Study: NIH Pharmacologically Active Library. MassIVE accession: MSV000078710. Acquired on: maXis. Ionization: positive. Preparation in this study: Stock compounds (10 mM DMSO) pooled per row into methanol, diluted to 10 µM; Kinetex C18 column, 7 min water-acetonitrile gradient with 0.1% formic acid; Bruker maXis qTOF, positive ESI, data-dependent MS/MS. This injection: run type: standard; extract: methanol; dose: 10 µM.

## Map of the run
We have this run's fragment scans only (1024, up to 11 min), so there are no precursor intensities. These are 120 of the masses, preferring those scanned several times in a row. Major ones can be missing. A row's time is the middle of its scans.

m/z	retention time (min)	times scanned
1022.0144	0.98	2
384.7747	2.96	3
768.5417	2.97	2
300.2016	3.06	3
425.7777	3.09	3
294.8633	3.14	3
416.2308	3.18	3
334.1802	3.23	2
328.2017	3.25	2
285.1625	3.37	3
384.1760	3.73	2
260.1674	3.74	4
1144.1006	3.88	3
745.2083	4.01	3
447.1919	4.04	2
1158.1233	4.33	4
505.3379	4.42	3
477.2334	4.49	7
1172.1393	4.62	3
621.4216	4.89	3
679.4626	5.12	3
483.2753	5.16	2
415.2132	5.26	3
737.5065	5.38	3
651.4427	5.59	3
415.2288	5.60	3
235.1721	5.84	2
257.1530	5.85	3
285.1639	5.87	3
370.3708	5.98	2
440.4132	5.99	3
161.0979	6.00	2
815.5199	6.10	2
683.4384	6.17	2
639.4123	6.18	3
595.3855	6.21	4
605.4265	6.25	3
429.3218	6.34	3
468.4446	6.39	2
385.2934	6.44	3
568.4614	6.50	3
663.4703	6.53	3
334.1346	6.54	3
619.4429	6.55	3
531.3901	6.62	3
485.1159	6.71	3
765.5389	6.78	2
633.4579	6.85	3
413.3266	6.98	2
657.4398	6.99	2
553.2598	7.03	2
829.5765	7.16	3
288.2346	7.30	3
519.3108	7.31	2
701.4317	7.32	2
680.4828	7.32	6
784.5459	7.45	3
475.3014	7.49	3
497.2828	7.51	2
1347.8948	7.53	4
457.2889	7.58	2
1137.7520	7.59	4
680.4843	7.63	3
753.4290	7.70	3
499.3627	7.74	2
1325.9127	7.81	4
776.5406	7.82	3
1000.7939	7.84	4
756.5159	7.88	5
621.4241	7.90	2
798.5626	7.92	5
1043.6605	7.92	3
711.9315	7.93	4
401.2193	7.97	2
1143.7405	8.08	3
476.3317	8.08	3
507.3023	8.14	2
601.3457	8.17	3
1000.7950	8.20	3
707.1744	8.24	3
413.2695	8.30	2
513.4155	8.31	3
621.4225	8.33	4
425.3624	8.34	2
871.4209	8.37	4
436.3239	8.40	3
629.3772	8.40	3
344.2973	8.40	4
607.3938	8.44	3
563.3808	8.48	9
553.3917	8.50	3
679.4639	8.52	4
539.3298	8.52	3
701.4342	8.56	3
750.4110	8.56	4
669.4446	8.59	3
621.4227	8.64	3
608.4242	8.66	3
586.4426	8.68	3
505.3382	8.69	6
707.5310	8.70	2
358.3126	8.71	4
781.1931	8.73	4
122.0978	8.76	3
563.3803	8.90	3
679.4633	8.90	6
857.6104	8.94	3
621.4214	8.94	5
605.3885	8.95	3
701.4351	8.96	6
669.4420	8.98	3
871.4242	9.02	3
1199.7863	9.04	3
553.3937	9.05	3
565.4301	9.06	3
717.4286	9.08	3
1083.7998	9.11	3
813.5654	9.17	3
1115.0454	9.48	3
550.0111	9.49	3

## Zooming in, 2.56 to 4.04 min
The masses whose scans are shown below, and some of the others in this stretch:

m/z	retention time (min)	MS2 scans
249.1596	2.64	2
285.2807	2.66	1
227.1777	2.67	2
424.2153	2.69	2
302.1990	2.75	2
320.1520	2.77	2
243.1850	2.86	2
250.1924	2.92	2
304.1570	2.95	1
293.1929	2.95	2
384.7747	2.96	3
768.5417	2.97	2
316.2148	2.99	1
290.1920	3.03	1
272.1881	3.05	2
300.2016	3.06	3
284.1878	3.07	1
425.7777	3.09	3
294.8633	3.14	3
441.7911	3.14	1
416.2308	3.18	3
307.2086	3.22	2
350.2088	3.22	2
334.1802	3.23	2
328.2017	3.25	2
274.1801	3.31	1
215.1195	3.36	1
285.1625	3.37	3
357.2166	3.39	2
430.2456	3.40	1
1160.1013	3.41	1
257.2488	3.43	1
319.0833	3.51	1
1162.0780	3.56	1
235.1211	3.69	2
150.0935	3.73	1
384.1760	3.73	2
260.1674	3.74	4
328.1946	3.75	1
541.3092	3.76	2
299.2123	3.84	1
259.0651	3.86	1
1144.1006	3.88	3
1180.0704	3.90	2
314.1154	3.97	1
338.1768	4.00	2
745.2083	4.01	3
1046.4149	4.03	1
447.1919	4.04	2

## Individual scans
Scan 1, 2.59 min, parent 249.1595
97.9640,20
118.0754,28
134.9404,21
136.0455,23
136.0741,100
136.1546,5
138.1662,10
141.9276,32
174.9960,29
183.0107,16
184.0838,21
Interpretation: Composition C12H22N2NaO2+; not identified further. This scan alone may not settle the call. Some main peaks are unassigned, so the spectrum may be mixed.

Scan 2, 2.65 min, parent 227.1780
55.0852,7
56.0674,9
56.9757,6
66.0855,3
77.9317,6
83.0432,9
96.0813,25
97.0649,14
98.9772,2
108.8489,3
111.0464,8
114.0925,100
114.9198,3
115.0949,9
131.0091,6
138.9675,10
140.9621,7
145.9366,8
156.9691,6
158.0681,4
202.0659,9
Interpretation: Best ion formula, uncertain: C12H23N2O2+. This scan alone may not settle the call. (p = 0.88).
Peaks: 114.0925 C6H12NO+; 97.0649 C6H9O+; 96.0813 C6H10N+

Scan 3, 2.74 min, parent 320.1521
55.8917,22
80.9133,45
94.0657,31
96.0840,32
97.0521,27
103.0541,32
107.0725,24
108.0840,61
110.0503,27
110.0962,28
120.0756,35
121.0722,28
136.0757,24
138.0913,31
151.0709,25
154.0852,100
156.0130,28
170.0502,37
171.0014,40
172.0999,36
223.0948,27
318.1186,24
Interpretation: Tentatively Scopolamine-N-oxide, C[N+]1([O-])C2CC(OC(=O)C(CO)c3ccccc3)CC1C1OC12 (C17H21NO5, [M+H]+).

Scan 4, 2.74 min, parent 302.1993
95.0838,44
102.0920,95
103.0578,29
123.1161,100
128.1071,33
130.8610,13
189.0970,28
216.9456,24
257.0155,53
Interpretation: Likely formula C15H27NO5 ([M+H]+, ion C15H28NO5+). This scan alone may not settle the call. (p = 0.86).
Peaks: 128.1071 C7H14NO+; 123.1161 C9H15+; 102.0920 C5H12NO+; 95.0838 C7H11+
Ranked candidates for C15H27NO5 [M+H]+: CC1(C)CC(OC(=O)CCC(=O)O)CC(C)(C)N1CCO (0.39); CCON1C(C)(C)CC(OC(=O)CCC(=O)O)CC1(C)C (0.08); CC(O)N1C(C)(C)CC(OC(=O)CCC(=O)O)CC1(C)C (0.04); other (0.49)

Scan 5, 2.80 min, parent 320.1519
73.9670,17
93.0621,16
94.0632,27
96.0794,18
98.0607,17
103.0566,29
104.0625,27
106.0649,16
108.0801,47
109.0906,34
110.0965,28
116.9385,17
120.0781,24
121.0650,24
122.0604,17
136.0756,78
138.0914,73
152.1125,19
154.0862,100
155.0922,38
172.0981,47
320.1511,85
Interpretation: Likely formula C17H21NO5 ([M+H]+, ion C17H22NO5+). (p = 0.85).
Peaks: 320.1511 C17H22NO5+ (precursor); 172.0981 C8H14NO3+; 154.0862 C8H12NO2+; 138.0914 C8H12NO+; 136.0756 C8H10NO+; 122.0604 C7H8NO+; 121.0650 C8H9O+; 110.0965 C7H12N+; 108.0801 C7H10N+; 106.0649 C7H8N+; 98.0607 C5H8NO+; 96.0794 C6H10N+; 94.0632 C6H8N+
Ranked candidates: Scopolamine-N-oxide, C[N+]1([O-])C2CC(OC(=O)C(CO)c3ccccc3)CC1C1OC12 as [M+H]+ (0.21); C[N+]1(O)C2CC(OC(=O)C(CO)c3ccccc3)CC1C1OC12 as [M]+ (0.04); other (0.75)

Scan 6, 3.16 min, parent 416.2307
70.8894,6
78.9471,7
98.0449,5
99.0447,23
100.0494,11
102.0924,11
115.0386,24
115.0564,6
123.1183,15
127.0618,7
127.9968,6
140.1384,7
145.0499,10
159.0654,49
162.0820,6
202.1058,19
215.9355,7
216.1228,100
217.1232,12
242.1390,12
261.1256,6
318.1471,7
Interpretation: Likely formula C20H33NO8 ([M+H]+, ion C20H34NO8+). (p = 0.94).
Peaks: 242.1390 C12H20NO4+; 216.1228 C10H18NO4+; 202.1058 C9H16NO4+; 159.0654 C7H11O4+; 145.0499 C6H9O4+; 127.9968 C4H2NO4+; 123.1183 C9H15+; 115.0386 C5H7O3+; 102.0924 C5H12NO+; 99.0447 C5H7O2+
Ranked candidates for C20H33NO8 [M+H]+: COC(=O)CCC(=O)OCCN1C(C)(C)CC(OC(=O)CCC(=O)O)CC1(C)C (in silico) (0.17); other (0.83)

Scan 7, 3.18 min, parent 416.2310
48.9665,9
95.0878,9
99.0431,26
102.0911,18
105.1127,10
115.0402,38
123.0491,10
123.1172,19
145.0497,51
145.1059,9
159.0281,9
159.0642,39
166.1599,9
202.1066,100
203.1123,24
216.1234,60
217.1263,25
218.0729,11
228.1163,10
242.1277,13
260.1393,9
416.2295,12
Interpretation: Likely formula C20H33NO8 ([M+H]+, ion C20H34NO8+). This scan alone may not settle the call. (p = 0.92).
Peaks: 416.2295 C20H34NO8+ (precursor); 216.1234 C10H18NO4+; 202.1066 C9H16NO4+; 166.1599 C11H20N+; 159.0642 C7H11O4+; 159.0281 C6H7O5+; 145.0497 C6H9O4+; 123.1172 C9H15+; 115.0402 C5H7O3+; 102.0911 C5H12NO+; 99.0431 C5H7O2+
Ranked candidates for C20H33NO8 [M+H]+: COC(=O)CCC(=O)OCCN1C(C)(C)CC(OC(=O)CCC(=O)O)CC1(C)C (in silico) (0.16); other (0.84)

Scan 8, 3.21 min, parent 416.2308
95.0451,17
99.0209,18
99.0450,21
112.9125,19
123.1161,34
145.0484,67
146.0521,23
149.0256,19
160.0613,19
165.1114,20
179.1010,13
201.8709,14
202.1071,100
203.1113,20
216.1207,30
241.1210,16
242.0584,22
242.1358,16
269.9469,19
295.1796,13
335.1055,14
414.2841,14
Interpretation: Likely formula C20H33NO8 ([M+H]+, ion C20H34NO8+). This scan alone may not settle the call. (p = 0.90).
Peaks: 242.1358 C12H20NO4+; 216.1207 C10H18NO4+; 202.1071 C9H16NO4+; 165.1114 C7H17O4+; 160.0613 C6H10NO4+; 145.0484 C6H9O4+; 123.1161 C9H15+; 99.0450 C5H7O2+
Ranked candidates for C20H33NO8 [M+H]+: COC(=O)CCC(=O)OCCN1C(C)(C)CC(OC(=O)CCC(=O)O)CC1(C)C (in silico) (0.16); other (0.84)

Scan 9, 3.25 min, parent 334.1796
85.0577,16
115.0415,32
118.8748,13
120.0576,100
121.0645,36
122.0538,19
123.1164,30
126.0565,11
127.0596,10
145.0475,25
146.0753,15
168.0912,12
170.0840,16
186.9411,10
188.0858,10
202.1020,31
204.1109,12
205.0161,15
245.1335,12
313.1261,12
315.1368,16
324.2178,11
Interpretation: Tentatively Adiphenine, CCN(CC)CCOC(=O)C(c1ccccc1)c1ccccc1 (C20H25NO2, [M+Na]+). Another ion of the same compound would help confirm this. (p = 0.51).
Peaks: 245.1335 C19H17+; 126.0565 C6H8NO2+; 123.1164 C9H15+; 121.0645 C8H9O+

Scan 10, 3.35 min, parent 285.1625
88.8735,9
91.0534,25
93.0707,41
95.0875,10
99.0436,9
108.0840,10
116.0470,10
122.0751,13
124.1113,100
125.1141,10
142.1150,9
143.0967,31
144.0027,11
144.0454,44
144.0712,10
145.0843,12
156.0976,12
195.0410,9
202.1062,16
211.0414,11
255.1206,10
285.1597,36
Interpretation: Likely formula C17H20N2O2 ([M+H]+, ion C17H21N2O2+). (p = 0.84). Likely class: Indoles and derivatives.
Peaks: 285.1597 C17H21N2O2+ (precursor); 144.0454 C9H6NO+; 124.1113 C8H14N+; 99.0436 C5H7O2+; 93.0707 C7H9+; 91.0534 C7H7+
Ranked candidates for C17H20N2O2 [M+H]+: CN1C2CCC1CC(OC(=O)C1C=Nc3ccccc31)C2 (0.20); tropisetron, CN1C2CCC1CC(OC(=O)c1c[nH]c3ccccc13)C2 (0.19); other (0.61)

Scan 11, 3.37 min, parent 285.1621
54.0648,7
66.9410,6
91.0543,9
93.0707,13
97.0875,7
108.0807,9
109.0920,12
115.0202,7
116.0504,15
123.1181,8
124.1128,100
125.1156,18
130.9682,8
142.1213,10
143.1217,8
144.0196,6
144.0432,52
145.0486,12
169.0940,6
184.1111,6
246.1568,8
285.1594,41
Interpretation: Likely formula C17H20N2O2 ([M+H]+, ion C17H21N2O2+). (p = 0.92). Likely class: Indoles and derivatives.
Peaks: 285.1594 C17H21N2O2+ (precursor); 184.1111 C13H14N+; 144.0432 C9H6NO+; 142.1213 C8H16NO+; 124.1128 C8H14N+; 123.1181 C9H15+; 116.0504 C8H6N+; 108.0807 C7H10N+; 93.0707 C7H9+; 91.0543 C7H7+
Ranked candidates for C17H20N2O2 [M+H]+: CN1C2CCC1CC(OC(=O)C1C=Nc3ccccc31)C2 (0.48); tropisetron, CN1C2CCC1CC(OC(=O)c1c[nH]c3ccccc13)C2 (0.15); CN1C2CCCC1(OC(=O)c1c[nH]c3ccccc13)CC2 (0.03); other (0.34)

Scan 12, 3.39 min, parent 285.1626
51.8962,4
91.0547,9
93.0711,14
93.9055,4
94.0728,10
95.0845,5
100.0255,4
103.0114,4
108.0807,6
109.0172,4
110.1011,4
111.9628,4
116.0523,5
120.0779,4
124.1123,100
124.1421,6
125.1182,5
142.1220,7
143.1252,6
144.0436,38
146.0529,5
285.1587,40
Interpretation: [M+H]+ of C17H20N2O2; a weak lead is tropisetron, CN1C2CCC1CC(OC(=O)c1c[nH]c3ccccc13)C2 or something close to it. (p = 0.69). Likely class: Indoles and derivatives.
Peaks: 285.1587 C17H21N2O2+ (precursor); 144.0436 C9H6NO+; 142.1220 C8H16NO+; 124.1123 C8H14N+; 108.0807 C7H10N+; 95.0845 C7H11+; 93.0711 C7H9+; 91.0547 C7H7+
Ranked candidates for C17H20N2O2 [M+H]+: tropisetron, CN1C2CCC1CC(OC(=O)c1c[nH]c3ccccc13)C2 (0.34); CN1C2CCC1CC(OC(=O)C1C=Nc3ccccc31)C2 (0.24); CN1C2CCCC1C(OC(=O)c1c[nH]c3ccccc13)C2 (0.04); other (0.38)

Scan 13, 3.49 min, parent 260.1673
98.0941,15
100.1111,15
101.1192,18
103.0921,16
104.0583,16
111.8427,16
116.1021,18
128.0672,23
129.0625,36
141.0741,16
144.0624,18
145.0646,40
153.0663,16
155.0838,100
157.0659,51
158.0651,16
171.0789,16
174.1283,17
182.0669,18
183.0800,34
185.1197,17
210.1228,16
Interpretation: Likely formula C16H21NO2 ([M+H]+, ion C16H22NO2+). Some main peaks are unassigned, so the spectrum may be mixed.

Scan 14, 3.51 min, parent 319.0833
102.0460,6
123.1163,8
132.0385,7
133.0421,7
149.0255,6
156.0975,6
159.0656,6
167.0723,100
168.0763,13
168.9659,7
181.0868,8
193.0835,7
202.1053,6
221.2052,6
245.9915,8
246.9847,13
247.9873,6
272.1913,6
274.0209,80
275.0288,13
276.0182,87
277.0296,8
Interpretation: Brompheniramine, CN(C)CCC(c1ccc(Br)cc1)c1ccccn1; C16H19BrN2, [M+H]+. No standard was run. (p = 0.94). Likely class: Pyridines and derivatives.
Peaks: 277.0296 C13H14BrN2+ (loss of C3H6); 274.0209 C14H13BrN+ (loss of C2H7N); 246.9847 C11H8BrN2+ (loss of C5H12); 245.9915 C12H9BrN+ (*C(c1ccc(Br)cc1)c1ccccn1); 168.9659 C7H6Br+; 123.1163 C9H15+
Ranked candidates for C16H19BrN2 [M+H]+: Brompheniramine, CN(C)CCC(c1ccc(Br)cc1)c1ccccn1 (0.94); other (0.06)

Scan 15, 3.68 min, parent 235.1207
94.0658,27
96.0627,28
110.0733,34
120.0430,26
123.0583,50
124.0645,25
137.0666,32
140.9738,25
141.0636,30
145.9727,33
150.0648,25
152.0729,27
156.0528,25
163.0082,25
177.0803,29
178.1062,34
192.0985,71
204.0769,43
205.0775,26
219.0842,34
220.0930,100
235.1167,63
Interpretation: epirizole, COc1cc(C)nc(-n2nc(C)cc2OC)n1; C11H14N4O2, [M+H]+. No standard was run.

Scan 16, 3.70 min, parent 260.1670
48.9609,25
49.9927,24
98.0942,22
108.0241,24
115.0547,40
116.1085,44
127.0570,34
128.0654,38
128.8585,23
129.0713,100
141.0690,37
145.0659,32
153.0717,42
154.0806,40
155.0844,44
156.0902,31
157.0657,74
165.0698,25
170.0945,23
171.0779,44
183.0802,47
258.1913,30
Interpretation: Likely formula C16H21NO2 ([M+H]+, ion C16H22NO2+). Some main peaks are unassigned, so the spectrum may be mixed.

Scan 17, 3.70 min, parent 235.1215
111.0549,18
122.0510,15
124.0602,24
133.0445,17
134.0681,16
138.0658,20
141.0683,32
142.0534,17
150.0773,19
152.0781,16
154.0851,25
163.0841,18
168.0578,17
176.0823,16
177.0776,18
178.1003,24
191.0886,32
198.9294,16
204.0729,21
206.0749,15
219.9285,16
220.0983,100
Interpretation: Best ion formula, uncertain: C11H15N4O2+. Some main peaks are unassigned, so the spectrum may be mixed.

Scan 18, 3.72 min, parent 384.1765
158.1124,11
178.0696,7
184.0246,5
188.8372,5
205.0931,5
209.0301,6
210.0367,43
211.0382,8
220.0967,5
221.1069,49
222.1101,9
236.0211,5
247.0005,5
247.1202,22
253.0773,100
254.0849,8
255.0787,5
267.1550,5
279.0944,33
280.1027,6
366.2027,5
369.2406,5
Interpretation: [M+H]+ of C21H25N3O2S, probably Quetiapine, OCCOCCN1CCN(C2=Nc3ccccc3Sc3ccccc32)CC1. (p = 0.89). Likely class: Benzothiazepines.
Peaks: 279.0944 C17H15N2S+; 253.0773 C15H13N2S+; 247.1202 C17H15N2+; 221.1069 C15H13N2+; 210.0367 C13H8NS+ (*C1=Nc2ccccc2Sc2ccccc21); 178.0696 C10H12NS+
Ranked candidates for C21H25N3O2S [M+H]+: Quetiapine, OCCOCCN1CCN(C2=Nc3ccccc3Sc3ccccc32)CC1 (0.89); other (0.11)

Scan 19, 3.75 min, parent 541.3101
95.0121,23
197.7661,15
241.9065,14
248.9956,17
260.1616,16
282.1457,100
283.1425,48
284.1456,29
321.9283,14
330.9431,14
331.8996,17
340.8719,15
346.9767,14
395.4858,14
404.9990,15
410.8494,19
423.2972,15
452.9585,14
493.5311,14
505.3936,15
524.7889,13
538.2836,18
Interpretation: This mass peaks at the same time as that of scan 13, and the two masses fit one molecule, C16H21NO2, as [M+H]+ there and [2M+Na]+ here. That would make the ion C32H42N2NaO4+.

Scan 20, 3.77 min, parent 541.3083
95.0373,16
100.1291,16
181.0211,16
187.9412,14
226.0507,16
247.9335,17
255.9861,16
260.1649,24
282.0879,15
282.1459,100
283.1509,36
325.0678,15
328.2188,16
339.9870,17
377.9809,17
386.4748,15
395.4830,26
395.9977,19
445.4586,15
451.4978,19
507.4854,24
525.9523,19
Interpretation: This mass peaks at the same time as that of scan 13, and the two masses fit one molecule, C16H21NO2, as [M+H]+ there and [2M+Na]+ here. So this ion is probably C32H42N2NaO4+.

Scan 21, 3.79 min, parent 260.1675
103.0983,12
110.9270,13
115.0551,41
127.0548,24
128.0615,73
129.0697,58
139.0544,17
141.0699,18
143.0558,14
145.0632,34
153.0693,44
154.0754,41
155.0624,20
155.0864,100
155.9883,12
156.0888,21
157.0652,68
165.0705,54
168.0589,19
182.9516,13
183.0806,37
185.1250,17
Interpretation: Best ion formula, uncertain: C16H22NO2+. (p = 0.69).
Peaks: 183.0806 C13H11O+; 165.0705 C13H9+; 157.0652 C11H9O+; 155.0864 C12H11+; 145.0632 C10H9O+; 141.0699 C11H9+; 139.0544 C11H7+; 129.0697 C10H9+; 127.0548 C10H7+; 115.0551 C9H7+

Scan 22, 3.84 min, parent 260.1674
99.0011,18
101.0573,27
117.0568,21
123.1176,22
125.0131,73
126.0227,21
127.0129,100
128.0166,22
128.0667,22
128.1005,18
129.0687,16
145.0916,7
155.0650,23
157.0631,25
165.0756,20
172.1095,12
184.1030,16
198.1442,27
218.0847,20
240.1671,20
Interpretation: Best ion formula, uncertain: C16H22NO2+. This scan alone may not settle the call. Some main peaks are unassigned, so the spectrum may be mixed.

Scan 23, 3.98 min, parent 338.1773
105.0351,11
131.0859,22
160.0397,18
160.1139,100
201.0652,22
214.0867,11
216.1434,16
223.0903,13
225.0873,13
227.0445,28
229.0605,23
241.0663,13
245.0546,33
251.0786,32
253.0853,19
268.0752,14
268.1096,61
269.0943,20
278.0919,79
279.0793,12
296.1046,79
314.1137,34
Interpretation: Best ion formula, uncertain: C21H24NO3+. This scan alone may not settle the call. Some main peaks are unassigned, so the spectrum may be mixed.

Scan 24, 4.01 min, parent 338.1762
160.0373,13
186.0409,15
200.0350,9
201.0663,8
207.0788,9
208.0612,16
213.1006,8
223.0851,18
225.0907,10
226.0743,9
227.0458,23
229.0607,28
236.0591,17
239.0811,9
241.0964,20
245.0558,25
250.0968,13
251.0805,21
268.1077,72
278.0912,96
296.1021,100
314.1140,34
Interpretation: Best ion formula, uncertain: C21H24NO3+. Some main peaks are unassigned, so the spectrum may be mixed.

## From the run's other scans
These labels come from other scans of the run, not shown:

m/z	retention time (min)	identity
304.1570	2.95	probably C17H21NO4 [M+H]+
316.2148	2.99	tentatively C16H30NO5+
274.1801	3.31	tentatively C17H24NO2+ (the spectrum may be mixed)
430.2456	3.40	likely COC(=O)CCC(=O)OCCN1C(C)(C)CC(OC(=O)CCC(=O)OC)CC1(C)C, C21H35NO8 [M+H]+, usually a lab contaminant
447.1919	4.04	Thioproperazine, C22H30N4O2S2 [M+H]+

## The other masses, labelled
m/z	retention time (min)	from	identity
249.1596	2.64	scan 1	probably C12H22N2NaO2+ (the spectrum may be mixed)
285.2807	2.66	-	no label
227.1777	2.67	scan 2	tentatively C12H23N2O2+
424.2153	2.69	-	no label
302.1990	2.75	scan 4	probably C15H27NO5 [M+H]+
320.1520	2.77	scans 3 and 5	tentatively Scopolamine-N-oxide, C17H21NO5 [M+H]+
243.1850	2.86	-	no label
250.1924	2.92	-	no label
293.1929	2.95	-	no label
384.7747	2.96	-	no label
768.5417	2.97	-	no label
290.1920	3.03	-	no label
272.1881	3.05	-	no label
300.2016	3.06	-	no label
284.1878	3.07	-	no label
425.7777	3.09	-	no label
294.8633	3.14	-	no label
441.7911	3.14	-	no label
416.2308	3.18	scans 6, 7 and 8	probably C20H33NO8 [M+H]+
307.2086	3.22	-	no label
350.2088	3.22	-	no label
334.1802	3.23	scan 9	tentatively Adiphenine, C20H25NO2 [M+Na]+
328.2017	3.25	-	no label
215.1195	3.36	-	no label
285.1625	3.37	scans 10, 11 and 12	tentatively tropisetron or an isomer, C17H20N2O2 [M+H]+
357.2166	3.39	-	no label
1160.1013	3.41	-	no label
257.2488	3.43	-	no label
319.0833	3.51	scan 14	Brompheniramine, C16H19BrN2 [M+H]+
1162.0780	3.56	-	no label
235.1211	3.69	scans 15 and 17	likely epirizole, C11H14N4O2 [M+H]+
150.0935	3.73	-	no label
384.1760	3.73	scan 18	likely Quetiapine, C21H25N3O2S [M+H]+
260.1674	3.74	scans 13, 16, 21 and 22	probably C16H21NO2 [M+H]+ (the spectrum may be mixed)
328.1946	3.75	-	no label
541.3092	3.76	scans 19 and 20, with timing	probably [2M+Na]+ of the molecule that gives 260.1674 (C16H21NO2)
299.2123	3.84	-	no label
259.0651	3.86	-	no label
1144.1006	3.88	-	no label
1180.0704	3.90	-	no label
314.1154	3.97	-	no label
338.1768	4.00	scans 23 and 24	tentatively C21H24NO3+ (the spectrum may be mixed)
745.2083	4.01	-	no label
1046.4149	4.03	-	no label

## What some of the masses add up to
- At 3.74 min, 2 masses probably come from one molecule, C16H21NO2: 260.1674 [M+H]+ and 541.3092 [2M+Na]+.